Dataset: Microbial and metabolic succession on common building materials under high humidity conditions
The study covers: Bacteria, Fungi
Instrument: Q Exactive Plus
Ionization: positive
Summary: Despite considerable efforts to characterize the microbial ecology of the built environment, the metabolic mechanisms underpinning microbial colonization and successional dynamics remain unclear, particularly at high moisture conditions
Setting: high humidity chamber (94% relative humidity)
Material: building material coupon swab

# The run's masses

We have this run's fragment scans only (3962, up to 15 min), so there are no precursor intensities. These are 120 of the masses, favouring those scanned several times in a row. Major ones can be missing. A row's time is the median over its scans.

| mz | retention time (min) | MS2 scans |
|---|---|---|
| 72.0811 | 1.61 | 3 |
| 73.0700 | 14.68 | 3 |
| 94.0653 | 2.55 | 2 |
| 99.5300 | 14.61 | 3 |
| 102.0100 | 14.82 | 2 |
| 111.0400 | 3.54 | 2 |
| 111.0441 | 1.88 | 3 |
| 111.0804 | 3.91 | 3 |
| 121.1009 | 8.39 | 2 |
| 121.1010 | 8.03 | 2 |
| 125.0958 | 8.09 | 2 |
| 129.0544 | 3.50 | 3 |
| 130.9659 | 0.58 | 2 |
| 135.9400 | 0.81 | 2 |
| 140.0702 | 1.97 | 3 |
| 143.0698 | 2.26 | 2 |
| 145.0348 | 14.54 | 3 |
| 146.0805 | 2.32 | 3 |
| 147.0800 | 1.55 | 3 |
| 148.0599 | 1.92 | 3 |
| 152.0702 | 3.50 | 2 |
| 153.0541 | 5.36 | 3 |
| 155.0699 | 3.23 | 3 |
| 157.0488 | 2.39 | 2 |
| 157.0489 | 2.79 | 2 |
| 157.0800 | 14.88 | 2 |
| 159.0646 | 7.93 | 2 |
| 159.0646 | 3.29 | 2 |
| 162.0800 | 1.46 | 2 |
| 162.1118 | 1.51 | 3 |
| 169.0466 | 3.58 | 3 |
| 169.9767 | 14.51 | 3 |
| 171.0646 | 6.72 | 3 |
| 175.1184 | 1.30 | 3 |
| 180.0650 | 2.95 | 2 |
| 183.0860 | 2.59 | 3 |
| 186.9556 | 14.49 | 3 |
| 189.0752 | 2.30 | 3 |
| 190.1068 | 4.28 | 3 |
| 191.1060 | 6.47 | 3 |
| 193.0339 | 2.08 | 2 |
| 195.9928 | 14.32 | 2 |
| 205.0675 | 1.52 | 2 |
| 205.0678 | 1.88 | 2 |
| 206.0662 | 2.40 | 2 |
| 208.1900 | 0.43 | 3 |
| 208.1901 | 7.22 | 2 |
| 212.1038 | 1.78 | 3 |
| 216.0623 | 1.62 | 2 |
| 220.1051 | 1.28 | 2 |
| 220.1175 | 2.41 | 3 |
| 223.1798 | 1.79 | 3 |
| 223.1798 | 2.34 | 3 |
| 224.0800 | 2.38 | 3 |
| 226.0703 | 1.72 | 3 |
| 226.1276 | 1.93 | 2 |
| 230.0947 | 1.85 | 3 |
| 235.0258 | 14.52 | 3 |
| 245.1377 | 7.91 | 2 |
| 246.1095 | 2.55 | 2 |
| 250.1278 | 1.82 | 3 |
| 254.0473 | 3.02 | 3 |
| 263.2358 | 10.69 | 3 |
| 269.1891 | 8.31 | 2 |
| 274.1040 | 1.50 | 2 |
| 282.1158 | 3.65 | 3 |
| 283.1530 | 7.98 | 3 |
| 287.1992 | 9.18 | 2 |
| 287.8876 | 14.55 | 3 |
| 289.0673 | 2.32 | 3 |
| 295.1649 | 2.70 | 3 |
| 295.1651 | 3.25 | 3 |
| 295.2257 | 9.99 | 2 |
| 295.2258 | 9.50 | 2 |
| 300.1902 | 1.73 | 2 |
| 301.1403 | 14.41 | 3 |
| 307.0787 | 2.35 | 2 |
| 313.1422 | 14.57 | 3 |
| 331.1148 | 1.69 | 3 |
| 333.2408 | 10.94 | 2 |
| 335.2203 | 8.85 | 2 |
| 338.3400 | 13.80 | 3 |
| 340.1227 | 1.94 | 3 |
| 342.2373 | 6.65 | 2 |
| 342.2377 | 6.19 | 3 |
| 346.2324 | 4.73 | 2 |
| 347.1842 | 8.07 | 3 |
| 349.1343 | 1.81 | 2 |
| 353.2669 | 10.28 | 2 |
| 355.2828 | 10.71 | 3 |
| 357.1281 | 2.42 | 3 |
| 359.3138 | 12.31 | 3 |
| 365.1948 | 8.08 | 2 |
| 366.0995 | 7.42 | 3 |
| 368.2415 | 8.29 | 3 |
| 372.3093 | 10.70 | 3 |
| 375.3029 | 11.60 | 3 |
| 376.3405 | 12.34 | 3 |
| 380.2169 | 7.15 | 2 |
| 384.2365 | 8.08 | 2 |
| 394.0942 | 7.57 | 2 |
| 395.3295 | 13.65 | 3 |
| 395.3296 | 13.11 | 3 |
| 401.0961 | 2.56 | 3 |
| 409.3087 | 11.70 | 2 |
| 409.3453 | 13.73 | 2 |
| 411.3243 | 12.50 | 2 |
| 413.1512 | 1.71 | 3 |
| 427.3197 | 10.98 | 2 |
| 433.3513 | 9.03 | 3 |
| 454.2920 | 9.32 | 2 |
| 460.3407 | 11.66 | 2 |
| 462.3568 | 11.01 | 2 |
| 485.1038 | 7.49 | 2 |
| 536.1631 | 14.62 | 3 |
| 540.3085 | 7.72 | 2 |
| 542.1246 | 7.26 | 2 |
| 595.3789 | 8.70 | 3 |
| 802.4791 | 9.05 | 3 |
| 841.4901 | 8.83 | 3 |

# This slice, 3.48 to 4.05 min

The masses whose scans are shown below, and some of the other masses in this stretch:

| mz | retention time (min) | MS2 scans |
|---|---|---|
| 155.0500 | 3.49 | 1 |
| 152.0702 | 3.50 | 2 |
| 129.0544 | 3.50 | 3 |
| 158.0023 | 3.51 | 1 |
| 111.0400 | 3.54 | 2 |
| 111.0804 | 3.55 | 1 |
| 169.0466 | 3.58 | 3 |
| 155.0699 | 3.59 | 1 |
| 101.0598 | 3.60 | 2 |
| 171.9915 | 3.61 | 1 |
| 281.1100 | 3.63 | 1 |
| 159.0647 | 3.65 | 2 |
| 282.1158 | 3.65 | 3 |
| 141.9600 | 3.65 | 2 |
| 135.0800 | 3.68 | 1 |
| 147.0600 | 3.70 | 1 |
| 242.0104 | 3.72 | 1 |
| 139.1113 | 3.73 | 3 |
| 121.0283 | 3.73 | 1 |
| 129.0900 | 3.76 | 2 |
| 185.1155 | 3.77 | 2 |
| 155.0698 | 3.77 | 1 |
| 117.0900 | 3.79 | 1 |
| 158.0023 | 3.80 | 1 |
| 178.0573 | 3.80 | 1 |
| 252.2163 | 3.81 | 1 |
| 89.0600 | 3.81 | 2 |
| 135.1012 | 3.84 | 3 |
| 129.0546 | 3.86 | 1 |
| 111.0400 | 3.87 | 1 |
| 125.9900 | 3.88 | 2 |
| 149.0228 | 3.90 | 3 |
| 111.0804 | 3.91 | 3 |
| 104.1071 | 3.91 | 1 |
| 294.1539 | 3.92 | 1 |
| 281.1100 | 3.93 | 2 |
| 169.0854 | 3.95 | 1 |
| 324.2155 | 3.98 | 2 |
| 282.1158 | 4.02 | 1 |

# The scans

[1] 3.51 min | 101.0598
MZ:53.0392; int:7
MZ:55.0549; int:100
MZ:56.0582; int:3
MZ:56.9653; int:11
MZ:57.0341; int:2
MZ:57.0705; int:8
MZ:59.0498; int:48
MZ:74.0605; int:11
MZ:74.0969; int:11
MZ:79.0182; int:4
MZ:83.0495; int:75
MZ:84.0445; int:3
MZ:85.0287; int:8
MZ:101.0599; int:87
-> Likely formula C5H8O2 ([M+H]+, ion C5H9O2+).
Possible structures for C5H8O2 [M+H]+ (probability): Acetylacetone, CC(=O)CC(C)=O (19%); 4-Oxopentanal, CC(=O)CCC=O (10%); Glutaraldehyde, O=CCCCC=O (9%); not listed (62%)
Peak assignments: m/z 53.0392 C4H5+; m/z 55.0549 C4H7+; m/z 57.0705 C4H9+; m/z 59.0498 C3H7O+; m/z 83.0495 C5H7O+; m/z 85.0287 C4H5O2+; m/z 101.0599 precursor

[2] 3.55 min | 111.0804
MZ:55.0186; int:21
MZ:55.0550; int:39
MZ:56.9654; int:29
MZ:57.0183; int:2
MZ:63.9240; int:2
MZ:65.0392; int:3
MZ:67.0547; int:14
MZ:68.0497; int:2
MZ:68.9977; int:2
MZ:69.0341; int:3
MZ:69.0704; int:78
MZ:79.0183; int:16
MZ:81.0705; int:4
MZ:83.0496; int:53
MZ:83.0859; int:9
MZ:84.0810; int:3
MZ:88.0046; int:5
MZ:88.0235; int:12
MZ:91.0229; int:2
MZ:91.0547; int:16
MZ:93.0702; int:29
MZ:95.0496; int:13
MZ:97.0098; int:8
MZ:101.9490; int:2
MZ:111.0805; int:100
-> The ion is C7H11O+.
Possible structures for C7H10O [M+H]+ (probability): 4-methylhexa-3,5-dien-2-one, C=CC(C)=CC(C)=O (5%); hepta-3,5-dien-2-one, CC=CC=CC(C)=O (5%); not listed (90%)
Peak assignments: m/z 55.0186 C3H3O+; m/z 55.0550 C4H7+; m/z 65.0392 C5H5+; m/z 67.0547 C5H7+; m/z 69.0341 C4H5O+; m/z 69.0704 C5H9+; m/z 81.0705 C6H9+; m/z 83.0496 C5H7O+; m/z 83.0859 C6H11+; m/z 93.0702 C7H9+; m/z 95.0496 C6H7O+; m/z 111.0805 precursor

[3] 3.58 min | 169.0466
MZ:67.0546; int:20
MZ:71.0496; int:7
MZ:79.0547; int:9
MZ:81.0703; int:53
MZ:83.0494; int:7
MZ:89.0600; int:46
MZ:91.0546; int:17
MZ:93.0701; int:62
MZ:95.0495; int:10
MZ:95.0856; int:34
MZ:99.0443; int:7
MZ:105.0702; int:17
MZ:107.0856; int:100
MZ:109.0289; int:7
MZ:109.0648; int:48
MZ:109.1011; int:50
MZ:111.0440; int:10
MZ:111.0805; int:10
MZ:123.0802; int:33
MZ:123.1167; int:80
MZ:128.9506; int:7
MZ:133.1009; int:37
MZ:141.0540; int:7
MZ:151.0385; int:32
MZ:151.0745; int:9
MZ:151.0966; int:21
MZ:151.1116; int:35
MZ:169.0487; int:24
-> The ion is C6H10NaO4+. Another ion of the same compound would help confirm this. Much of the strong signal is not assigned to this ion.

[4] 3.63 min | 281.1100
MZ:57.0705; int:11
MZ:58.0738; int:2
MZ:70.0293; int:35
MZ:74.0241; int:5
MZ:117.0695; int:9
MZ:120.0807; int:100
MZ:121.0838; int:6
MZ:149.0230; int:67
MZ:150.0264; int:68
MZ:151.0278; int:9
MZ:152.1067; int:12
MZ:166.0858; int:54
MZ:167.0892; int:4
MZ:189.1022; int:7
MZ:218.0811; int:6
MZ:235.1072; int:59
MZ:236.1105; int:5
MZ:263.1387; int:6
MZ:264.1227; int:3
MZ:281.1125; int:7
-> Small ions: 152.1067 C9H14NO+, 120.0807 C8H10N+, 117.0695 C9H9+, 70.0293 C3H4NO+, 57.0705 C4H9+.

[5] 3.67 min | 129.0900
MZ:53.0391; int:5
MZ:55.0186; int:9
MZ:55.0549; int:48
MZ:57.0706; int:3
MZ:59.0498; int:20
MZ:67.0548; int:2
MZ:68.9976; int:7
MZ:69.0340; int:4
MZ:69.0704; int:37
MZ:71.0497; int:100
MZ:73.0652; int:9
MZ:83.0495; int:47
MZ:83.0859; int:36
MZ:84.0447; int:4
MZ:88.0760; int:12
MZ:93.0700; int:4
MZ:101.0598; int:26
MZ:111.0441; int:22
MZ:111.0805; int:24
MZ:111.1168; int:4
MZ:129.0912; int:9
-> Likely formula C7H12O2 ([M+H]+, ion C7H13O2+).
Peak assignments: m/z 53.0391 C4H5+; m/z 55.0186 C3H3O+; m/z 55.0549 C4H7+; m/z 59.0498 C3H7O+; m/z 69.0340 C4H5O+; m/z 69.0704 C5H9+; m/z 71.0497 C4H7O+; m/z 73.0652 C4H9O+; m/z 83.0495 C5H7O+; m/z 83.0859 C6H11+; m/z 93.0700 C7H9+; m/z 101.0598 C5H9O2+; m/z 111.0805 C7H11O+; m/z 129.0912 precursor

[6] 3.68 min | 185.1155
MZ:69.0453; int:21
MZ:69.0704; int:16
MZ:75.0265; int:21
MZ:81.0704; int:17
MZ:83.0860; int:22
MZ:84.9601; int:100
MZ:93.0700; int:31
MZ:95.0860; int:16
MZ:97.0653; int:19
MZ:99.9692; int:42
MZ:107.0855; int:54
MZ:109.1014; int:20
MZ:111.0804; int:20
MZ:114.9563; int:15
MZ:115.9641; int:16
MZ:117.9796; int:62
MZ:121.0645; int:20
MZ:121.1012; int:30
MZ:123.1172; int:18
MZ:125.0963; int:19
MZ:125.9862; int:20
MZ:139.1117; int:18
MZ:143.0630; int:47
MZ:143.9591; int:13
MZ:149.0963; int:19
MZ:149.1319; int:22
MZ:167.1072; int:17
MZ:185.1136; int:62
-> Small ions: 139.1117 C9H15O+, 125.0963 C8H13O+, 121.1012 C9H13+, 111.0804 C7H11O+, 109.1014 C8H13+, 107.0855 C8H11+, 93.0700 C7H9+.

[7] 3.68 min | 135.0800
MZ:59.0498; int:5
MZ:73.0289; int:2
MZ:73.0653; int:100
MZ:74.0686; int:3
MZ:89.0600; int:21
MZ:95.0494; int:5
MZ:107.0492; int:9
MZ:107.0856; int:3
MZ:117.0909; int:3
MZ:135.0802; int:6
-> The ion is C9H11O+.

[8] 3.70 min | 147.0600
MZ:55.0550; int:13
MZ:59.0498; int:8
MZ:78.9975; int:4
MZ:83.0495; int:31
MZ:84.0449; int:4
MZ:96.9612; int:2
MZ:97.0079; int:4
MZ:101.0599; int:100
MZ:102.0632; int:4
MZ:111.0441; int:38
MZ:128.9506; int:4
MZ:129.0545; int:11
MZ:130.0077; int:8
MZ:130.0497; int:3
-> Small ions: 83.0495 C5H7O+.

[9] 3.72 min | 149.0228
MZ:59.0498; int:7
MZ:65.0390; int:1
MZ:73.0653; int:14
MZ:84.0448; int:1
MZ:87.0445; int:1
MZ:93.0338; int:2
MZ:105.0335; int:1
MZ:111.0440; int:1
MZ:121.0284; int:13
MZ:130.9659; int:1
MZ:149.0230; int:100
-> The ion is C8H5O3+.

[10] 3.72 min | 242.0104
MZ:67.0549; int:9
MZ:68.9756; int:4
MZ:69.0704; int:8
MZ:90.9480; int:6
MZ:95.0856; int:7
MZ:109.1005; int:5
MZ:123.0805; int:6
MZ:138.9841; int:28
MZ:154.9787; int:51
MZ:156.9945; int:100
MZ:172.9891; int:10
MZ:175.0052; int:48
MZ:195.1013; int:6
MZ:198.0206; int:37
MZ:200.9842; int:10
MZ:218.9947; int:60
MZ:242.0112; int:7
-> Probably not a sample metabolite as such: iron adduct ion, FeC8H12NO4+.

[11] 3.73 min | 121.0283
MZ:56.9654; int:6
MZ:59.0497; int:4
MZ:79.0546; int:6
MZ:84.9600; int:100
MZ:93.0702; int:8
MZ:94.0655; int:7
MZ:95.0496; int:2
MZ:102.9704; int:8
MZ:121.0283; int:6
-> The ion is C7H5O2+. Possibly formed in the source. Much of the strong signal is not assigned to this ion.

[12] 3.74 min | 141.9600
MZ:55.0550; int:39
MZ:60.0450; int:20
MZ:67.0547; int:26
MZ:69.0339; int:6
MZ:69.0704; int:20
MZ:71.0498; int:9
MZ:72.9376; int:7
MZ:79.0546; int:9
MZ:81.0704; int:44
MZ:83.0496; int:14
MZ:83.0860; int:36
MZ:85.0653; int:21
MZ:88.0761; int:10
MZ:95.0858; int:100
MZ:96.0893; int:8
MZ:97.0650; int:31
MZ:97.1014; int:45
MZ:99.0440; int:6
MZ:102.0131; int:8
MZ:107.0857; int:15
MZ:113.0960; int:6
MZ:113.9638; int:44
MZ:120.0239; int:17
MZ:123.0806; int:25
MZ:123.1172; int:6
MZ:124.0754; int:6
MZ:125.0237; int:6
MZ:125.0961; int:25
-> No confident match or formula.

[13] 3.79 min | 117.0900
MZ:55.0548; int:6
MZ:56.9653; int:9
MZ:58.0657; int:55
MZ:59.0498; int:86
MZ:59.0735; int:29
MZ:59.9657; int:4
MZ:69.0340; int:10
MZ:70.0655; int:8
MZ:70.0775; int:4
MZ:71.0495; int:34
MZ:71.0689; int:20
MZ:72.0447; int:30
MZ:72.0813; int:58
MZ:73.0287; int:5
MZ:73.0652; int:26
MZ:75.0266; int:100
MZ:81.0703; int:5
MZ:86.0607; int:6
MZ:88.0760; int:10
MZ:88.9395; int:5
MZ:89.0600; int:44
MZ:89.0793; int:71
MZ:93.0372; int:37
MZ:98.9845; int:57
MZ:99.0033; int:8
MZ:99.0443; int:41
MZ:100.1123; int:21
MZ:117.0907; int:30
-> The ion is C6H13O2+. Much of the strong signal is not assigned to this ion.

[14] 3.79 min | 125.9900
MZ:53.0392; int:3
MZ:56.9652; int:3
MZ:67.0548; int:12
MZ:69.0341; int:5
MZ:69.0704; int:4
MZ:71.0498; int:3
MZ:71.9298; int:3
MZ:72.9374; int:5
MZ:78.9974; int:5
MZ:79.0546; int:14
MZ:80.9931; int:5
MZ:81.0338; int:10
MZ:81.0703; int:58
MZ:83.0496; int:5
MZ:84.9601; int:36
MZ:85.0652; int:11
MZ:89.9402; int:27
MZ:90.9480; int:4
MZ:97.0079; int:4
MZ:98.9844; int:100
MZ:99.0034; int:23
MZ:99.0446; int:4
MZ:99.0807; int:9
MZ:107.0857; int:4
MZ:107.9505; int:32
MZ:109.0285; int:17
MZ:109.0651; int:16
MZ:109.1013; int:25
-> No confident match or formula.

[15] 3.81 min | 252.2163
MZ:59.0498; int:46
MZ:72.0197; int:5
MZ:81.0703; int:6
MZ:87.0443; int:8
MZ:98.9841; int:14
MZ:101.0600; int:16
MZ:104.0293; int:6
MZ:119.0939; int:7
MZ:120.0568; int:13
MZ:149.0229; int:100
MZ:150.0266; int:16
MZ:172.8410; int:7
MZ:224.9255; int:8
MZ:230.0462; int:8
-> Not annotated.

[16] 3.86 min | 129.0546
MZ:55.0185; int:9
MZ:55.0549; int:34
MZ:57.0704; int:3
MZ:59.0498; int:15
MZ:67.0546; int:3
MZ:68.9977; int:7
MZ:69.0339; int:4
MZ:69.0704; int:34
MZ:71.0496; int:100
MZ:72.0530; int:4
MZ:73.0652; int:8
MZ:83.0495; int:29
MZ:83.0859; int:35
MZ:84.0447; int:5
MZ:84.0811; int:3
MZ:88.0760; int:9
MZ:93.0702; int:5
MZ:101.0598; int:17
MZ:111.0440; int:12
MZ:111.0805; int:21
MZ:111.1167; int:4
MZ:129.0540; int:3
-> Likely formula C6H8O3 ([M+H]+, ion C6H9O3+).
Peak assignments: m/z 55.0185 C3H3O+; m/z 55.0549 C4H7+; m/z 59.0498 C3H7O+; m/z 68.9977 C3HO2+; m/z 71.0496 C4H7O+; m/z 73.0652 C4H9O+; m/z 83.0495 C5H7O+; m/z 101.0598 C5H9O2+; m/z 111.0440 C6H7O2+; m/z 129.0540 precursor

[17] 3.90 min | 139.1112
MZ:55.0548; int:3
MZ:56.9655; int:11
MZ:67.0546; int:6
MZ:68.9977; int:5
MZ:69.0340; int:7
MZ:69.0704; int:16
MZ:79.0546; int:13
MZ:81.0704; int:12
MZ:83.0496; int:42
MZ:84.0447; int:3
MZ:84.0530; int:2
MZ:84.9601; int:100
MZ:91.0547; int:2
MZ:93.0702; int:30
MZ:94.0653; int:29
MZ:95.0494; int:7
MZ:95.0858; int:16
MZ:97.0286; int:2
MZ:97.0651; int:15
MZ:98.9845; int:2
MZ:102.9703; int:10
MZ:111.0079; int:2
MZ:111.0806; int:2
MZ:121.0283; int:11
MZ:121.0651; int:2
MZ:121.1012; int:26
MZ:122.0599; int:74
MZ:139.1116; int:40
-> The ion is C9H15O+. Much of the strong signal is not assigned to this ion.

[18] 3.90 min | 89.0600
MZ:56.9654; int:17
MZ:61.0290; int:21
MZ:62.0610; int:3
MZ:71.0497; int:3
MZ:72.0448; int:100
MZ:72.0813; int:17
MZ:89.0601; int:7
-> Precursor loses C2H4 to 61.0290. Small ions: 61.0290 C2H5O2+.

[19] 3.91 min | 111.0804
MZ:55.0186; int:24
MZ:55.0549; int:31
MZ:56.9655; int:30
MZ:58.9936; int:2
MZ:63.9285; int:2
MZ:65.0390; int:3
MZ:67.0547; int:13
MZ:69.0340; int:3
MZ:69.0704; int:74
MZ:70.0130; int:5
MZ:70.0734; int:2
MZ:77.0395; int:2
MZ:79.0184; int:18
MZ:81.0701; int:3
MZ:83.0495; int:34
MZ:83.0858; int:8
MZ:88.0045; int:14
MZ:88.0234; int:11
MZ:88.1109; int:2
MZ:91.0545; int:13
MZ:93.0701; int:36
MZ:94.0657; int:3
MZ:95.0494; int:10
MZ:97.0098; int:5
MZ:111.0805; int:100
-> The ion is C7H11O+.
Possible structures for C7H10O [M+H]+ (probability): 4-methylhexa-3,5-dien-2-one, C=CC(C)=CC(C)=O (5%); hepta-3,5-dien-2-one, CC=CC=CC(C)=O (5%); not listed (90%)
Peak assignments: m/z 55.0186 C3H3O+; m/z 55.0549 C4H7+; m/z 65.0390 C5H5+; m/z 67.0547 C5H7+; m/z 69.0340 C4H5O+; m/z 69.0704 C5H9+; m/z 81.0701 C6H9+; m/z 83.0495 C5H7O+; m/z 83.0858 C6H11+; m/z 93.0701 C7H9+; m/z 95.0494 C6H7O+; m/z 111.0805 precursor

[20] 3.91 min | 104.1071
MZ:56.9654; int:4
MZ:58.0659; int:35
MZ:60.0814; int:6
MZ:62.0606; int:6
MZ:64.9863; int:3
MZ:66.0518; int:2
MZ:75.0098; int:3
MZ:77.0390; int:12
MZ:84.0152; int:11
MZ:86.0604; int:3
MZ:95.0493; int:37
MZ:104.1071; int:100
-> Tentative composition C5H14NO+.

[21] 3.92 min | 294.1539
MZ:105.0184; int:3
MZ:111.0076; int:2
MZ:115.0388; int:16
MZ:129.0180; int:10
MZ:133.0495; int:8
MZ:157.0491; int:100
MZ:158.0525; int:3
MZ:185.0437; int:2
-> C12H20O7, seen as [M+NH4]+. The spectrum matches Triethyl citrate, O=C(OCC)C(O)(CC(=O)OCC)CC(=O)OCC (MSI level 2). No standard was run, so an isomer is possible.
Peak assignments: m/z 105.0184 C3H5O4+; m/z 111.0076 C5H3O3+; m/z 115.0388 C5H7O3+; m/z 129.0180 C5H5O4+; m/z 133.0495 C5H9O4+; m/z 157.0491 C7H9O4+

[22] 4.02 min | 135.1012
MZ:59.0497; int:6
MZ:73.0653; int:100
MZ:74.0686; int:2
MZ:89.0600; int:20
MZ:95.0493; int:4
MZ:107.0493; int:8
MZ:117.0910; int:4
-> The ion is C6H15O3+. Class: Organooxygen compounds.
Peak assignments: m/z 59.0497 C3H7O+; m/z 73.0653 C4H9O+; m/z 89.0600 C4H9O2+

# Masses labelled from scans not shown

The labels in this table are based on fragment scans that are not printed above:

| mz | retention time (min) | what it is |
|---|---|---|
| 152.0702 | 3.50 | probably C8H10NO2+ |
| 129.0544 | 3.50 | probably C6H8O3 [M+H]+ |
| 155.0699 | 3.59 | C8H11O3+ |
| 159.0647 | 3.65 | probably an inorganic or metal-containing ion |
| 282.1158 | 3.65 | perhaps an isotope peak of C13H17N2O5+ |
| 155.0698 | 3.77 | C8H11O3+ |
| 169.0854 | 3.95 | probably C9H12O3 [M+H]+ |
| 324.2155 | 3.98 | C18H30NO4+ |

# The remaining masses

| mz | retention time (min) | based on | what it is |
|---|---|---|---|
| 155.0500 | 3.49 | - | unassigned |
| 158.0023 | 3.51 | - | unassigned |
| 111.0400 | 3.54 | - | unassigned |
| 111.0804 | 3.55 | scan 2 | C7H11O+ |
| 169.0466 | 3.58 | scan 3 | probably C6H10NaO4+ (the spectrum may be mixed) |
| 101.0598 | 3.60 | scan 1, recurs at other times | probably C5H8O2 [M+H]+ (perhaps background, or a peak's tail) |
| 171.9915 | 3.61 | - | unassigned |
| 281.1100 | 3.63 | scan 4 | unassigned |
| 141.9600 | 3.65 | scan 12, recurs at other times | unassigned (perhaps background, or a peak's tail) |
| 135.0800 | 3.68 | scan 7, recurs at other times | probably C9H11O+ (perhaps background, or a peak's tail) |
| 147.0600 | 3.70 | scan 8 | unassigned |
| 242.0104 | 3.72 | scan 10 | probably an iron adduct ion |
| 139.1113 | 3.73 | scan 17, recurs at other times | probably C9H15O+ (the spectrum may be mixed) (perhaps background, or a peak's tail) |
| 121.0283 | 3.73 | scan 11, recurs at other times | probably C7H5O2+ (the spectrum may be mixed) (perhaps background, or a peak's tail) |
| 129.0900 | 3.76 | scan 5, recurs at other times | probably C7H12O2 [M+H]+ (perhaps background, or a peak's tail) |
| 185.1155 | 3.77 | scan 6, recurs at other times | unassigned (perhaps background, or a peak's tail) |
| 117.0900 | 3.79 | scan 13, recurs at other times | probably C6H13O2+ (the spectrum may be mixed) (perhaps background, or a peak's tail) |
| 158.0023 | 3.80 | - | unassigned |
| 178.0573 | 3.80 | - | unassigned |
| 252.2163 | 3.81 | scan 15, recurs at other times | unassigned (perhaps background, or a peak's tail) |
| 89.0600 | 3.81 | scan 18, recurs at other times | unassigned (perhaps background, or a peak's tail) |
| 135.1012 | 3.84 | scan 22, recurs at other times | C6H15O3+ (perhaps background, or a peak's tail) |
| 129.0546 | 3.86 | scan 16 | probably C6H8O3 [M+H]+ |
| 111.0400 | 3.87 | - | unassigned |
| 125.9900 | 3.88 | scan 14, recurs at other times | unassigned (perhaps background, or a peak's tail) |
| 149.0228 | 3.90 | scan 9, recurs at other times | probably C8H5O3+ (perhaps background, or a peak's tail) |
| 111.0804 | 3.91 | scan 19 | C7H11O+ |
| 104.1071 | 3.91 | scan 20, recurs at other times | tentatively C5H14NO+ (perhaps background, or a peak's tail) |
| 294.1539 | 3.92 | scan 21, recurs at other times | putatively Triethyl citrate, C12H20O7 [M+NH4]+, usually a lab contaminant (perhaps background, or a peak's tail) |
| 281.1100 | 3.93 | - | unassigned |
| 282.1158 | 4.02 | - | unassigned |